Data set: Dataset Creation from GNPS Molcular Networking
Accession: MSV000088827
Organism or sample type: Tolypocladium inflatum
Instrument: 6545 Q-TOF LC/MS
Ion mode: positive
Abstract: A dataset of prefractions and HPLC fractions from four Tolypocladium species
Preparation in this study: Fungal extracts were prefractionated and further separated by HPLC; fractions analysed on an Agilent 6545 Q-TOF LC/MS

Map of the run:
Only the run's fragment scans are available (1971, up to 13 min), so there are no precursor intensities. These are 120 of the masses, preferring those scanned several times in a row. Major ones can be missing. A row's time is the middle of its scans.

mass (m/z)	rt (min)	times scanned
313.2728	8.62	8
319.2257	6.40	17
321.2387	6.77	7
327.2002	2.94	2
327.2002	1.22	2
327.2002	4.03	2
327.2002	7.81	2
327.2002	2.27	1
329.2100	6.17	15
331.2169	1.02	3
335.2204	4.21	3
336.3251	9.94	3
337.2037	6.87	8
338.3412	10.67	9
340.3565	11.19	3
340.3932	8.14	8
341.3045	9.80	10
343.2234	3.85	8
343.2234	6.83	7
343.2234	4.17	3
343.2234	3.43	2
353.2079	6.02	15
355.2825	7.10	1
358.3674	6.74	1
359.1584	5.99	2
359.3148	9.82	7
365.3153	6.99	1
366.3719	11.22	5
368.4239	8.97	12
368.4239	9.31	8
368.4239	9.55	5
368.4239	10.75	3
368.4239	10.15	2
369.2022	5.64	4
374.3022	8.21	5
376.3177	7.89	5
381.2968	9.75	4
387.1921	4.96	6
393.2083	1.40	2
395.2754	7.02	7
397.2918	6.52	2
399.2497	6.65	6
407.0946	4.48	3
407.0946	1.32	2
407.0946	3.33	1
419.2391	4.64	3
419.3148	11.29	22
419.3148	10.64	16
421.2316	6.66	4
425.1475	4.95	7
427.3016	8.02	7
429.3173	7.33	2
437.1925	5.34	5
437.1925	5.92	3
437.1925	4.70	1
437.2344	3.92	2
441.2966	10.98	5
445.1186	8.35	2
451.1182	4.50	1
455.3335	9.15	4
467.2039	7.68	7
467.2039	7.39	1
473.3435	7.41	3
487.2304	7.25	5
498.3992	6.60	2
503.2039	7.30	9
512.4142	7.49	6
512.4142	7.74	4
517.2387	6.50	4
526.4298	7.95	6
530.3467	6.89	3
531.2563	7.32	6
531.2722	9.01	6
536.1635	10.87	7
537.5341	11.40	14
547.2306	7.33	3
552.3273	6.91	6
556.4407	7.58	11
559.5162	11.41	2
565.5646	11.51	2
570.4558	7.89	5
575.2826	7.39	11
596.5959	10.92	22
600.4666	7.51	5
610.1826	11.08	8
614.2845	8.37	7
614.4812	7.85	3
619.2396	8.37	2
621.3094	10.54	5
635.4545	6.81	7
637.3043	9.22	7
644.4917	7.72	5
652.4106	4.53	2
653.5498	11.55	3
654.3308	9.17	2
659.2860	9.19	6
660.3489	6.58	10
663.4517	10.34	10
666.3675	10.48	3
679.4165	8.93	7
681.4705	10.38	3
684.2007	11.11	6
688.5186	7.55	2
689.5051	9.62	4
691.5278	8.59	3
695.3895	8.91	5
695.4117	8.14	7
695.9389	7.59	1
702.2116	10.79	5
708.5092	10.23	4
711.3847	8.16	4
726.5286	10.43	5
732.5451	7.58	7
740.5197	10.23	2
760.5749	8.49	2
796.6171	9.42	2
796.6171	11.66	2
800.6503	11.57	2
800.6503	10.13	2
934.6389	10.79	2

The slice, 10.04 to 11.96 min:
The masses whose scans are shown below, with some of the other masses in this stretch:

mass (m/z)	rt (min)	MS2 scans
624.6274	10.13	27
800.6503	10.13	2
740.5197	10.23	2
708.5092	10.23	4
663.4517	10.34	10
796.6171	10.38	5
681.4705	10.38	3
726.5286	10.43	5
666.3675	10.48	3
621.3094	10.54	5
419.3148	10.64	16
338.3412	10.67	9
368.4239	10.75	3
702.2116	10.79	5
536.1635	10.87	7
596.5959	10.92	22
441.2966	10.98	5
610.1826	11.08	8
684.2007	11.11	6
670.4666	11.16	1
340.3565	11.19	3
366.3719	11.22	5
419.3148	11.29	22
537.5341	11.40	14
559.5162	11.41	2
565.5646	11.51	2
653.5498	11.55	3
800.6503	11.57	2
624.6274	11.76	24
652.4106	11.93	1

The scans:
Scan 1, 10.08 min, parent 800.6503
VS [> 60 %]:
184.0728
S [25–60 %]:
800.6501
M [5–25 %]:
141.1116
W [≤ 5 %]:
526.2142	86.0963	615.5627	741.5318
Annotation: Level 3: PC O-38:2 | C46H90NO7P | [M+H]+. Only the total of carbons and double bonds is known.
Fragment ions: 800.6501 precursor | 184.0728 C5H15NO4P+

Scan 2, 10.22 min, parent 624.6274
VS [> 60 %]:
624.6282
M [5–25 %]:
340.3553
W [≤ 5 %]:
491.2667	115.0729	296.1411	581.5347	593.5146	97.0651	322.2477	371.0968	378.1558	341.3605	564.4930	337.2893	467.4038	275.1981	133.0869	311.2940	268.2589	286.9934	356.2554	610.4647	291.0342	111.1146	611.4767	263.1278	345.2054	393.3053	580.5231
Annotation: Ion formula probably C40H82NO3+.

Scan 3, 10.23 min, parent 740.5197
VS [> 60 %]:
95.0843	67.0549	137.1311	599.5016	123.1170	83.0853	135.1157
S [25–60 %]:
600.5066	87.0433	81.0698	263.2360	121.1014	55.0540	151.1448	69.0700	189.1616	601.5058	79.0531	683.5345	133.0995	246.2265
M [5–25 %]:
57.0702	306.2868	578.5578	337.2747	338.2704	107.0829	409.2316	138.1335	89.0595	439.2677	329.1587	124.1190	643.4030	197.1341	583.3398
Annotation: Lipid: PE 36:4 (C41H74NO8P, [M+H]+).
Fragment ions: 600.5066 C39H68O4+• | 599.5016 C39H67O4+ | 583.3398 C31H52O8P+ | 338.2704 C20H36NO3+ | 337.2747 C21H37O3+ | 263.2360 C18H31O+ | 135.1157 C10H15+ | 123.1170 C9H15+ | 121.1014 C9H13+ | 87.0433 C4H7O2+ | 83.0853 C6H11+ | 81.0698 C6H9+ | 69.0700 C5H9+ | 67.0549 C5H7+ | 57.0702 C4H9+ | 55.0540 C4H7+

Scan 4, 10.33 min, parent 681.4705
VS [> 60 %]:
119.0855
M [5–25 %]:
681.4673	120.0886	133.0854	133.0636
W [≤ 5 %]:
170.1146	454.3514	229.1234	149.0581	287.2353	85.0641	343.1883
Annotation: Ion formula probably C42H65O7+. Another ion of the same compound would help confirm this. (p = 0.54).
Fragment ions: 681.4673 precursor | 133.0636 C9H9O+ | 119.0855 C9H11+

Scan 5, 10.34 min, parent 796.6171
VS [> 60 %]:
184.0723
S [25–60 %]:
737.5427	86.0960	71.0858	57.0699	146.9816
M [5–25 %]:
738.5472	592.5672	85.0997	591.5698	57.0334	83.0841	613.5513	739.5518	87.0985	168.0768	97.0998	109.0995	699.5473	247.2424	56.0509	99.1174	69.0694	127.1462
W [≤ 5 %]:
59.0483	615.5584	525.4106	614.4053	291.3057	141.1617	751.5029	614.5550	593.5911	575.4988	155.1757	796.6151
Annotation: Ion formula probably C44H88NNaO7P+. (p = 0.73). Class: Glycerophospholipids.
Fragment ions: 796.6151 precursor | 737.5427 C41H79NaO7P+ | 592.5672 C38H74NO3+ | 291.3057 C21H39+ | 247.2424 C18H31+ | 146.9816 C2H5NaO4P+ | 99.1174 C7H15+ | 86.0960 C5H12N+ | 71.0858 C5H11+ | 69.0694 C5H9+ | 59.0483 C3H7O+ | 57.0699 C4H9+ | 57.0334 C3H5O+

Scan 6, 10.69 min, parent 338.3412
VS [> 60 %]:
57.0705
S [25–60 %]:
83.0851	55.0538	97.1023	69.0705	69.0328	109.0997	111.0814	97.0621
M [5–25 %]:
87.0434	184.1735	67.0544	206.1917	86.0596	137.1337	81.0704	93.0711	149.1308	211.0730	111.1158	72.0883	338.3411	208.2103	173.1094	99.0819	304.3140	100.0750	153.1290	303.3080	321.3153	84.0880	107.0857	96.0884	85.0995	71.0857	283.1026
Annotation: Composition C22H44NO+; not identified further. (p = 0.99).
Fragment ions: 338.3411 precursor | 321.3153 C22H41O+ | 111.1158 C8H15+ | 107.0857 C8H11+ | 100.0750 C5H10NO+ | 86.0596 C4H8NO+ | 83.0851 C6H11+ | 81.0704 C6H9+ | 71.0857 C5H11+ | 69.0705 C5H9+ | 69.0328 C4H5O+ | 67.0544 C5H7+ | 57.0705 C4H9+ | 55.0538 C4H7+

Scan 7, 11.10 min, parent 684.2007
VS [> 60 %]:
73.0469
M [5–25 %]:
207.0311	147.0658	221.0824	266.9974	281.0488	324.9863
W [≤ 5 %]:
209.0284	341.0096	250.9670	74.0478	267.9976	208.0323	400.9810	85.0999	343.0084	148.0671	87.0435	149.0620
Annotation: Reads as siloxane background ion. (p = 0.95)

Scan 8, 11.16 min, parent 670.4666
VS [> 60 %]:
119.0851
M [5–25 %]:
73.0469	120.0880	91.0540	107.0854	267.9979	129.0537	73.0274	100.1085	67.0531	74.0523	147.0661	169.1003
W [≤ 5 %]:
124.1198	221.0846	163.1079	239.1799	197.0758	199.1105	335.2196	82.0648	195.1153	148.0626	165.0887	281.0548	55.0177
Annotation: Ion formula probably C40H64NO7+. (p = 0.59).
Fragment ions: 169.1003 C13H13+ | 129.0537 C6H9O3+ | 119.0851 C9H11+ | 107.0854 C8H11+ | 91.0540 C7H7+ | 73.0274 C3H5O2+

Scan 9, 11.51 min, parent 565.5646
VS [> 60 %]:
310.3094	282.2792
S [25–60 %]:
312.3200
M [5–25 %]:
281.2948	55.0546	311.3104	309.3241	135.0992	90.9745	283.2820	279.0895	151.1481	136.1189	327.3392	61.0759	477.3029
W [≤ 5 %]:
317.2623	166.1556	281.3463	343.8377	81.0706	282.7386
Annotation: [M+H]+ of C36H72N2O2; a weak lead is N-[2-(hexadecanoylamino)ethyl]octadecanamide, CCCCCCCCCCCCCCCCCC(=O)NCCNC(=O)CCCCCCCCCCCCCCC or something close to it. A better scan would help confirm this. (p = 0.65).
Fragment ions: 310.3094 C20H40NO+ | 309.3241 C20H41N2+ | 282.2792 C18H36NO+ | 281.2948 C18H37N2+ | 151.1481 C11H19+ | 61.0759 C2H9N2+ | 55.0546 C4H7+

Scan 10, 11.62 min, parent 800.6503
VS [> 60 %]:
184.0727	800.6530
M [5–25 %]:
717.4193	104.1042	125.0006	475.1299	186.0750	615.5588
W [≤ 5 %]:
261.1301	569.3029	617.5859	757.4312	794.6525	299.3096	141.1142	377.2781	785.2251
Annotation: Lipid: PC O-38:2 (C46H90NO7P, [M+H]+).
Fragment ions: 800.6530 precursor | 184.0727 C5H15NO4P+ | 125.0006 C2H6O4P+

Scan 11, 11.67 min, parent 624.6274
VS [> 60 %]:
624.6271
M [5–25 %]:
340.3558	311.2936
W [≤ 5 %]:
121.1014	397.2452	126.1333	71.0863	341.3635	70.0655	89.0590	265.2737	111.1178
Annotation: Composition C40H82NO3+; not identified further. (p = 0.99). Class: Fatty Acyls.
Fragment ions: 624.6271 precursor | 340.3558 C22H46NO+ | 311.2936 C20H39O2+ | 121.1014 C9H13+ | 71.0863 C5H11+ | 70.0655 C4H8N+
Ranked candidates for C40H81NO3 [M+H]+: 23% 2-[2-hydroxyethyl(octadecyl)amino]ethyl octadecanoate, CCCCCCCCCCCCCCCCCCN(CCO)CCOC(=O)CCCCCCCCCCCCCCCCC | 77% not listed

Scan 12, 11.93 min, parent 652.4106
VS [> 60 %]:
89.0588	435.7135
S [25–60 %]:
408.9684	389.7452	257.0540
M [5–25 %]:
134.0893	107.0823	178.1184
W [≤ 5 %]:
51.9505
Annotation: Ion formula probably C28H62NO15+. Much of the strong signal is not assigned to this ion.

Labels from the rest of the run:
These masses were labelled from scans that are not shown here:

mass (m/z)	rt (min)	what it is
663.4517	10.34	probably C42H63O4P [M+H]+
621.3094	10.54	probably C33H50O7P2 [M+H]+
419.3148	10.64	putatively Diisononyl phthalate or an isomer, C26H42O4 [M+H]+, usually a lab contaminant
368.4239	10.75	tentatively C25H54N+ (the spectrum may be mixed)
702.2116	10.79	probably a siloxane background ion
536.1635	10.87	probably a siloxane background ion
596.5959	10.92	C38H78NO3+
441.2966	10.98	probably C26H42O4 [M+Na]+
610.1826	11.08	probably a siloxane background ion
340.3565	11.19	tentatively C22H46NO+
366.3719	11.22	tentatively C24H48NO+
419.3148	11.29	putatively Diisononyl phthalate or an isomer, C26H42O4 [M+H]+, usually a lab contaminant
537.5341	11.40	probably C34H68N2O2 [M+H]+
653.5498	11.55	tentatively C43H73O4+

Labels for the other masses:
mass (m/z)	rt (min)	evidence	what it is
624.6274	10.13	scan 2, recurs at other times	tentatively C40H82NO3+ (perhaps background, or a peak's tail)
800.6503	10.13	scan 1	PC O-38:2, C46H90NO7P [M+H]+
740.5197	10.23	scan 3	PE 36:4, C41H74NO8P [M+H]+
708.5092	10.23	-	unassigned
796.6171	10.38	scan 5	tentatively C44H88NNaO7P+
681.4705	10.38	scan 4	tentatively C42H65O7+
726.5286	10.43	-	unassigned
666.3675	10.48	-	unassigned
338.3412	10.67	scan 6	C22H44NO+
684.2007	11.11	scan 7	probably a siloxane background ion
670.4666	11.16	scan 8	tentatively C40H64NO7+
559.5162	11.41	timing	probably [M+Na]+ of the molecule that gives 537.5341 (C34H68N2O2)
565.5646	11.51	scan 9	tentatively N-[2-(hexadecanoylamino)ethyl]octadecanamide or an isomer, C36H72N2O2 [M+H]+, usually a lab contaminant
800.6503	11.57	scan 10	PC O-38:2, C46H90NO7P [M+H]+
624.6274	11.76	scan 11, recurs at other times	C40H82NO3+ (perhaps background, or a peak's tail)
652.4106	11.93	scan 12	tentatively C28H62NO15+ (the spectrum may be mixed)

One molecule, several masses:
- At 11.40 min, 2 masses probably come from one molecule, C34H68N2O2: 537.5341 [M+H]+ and 559.5162 [M+Na]+.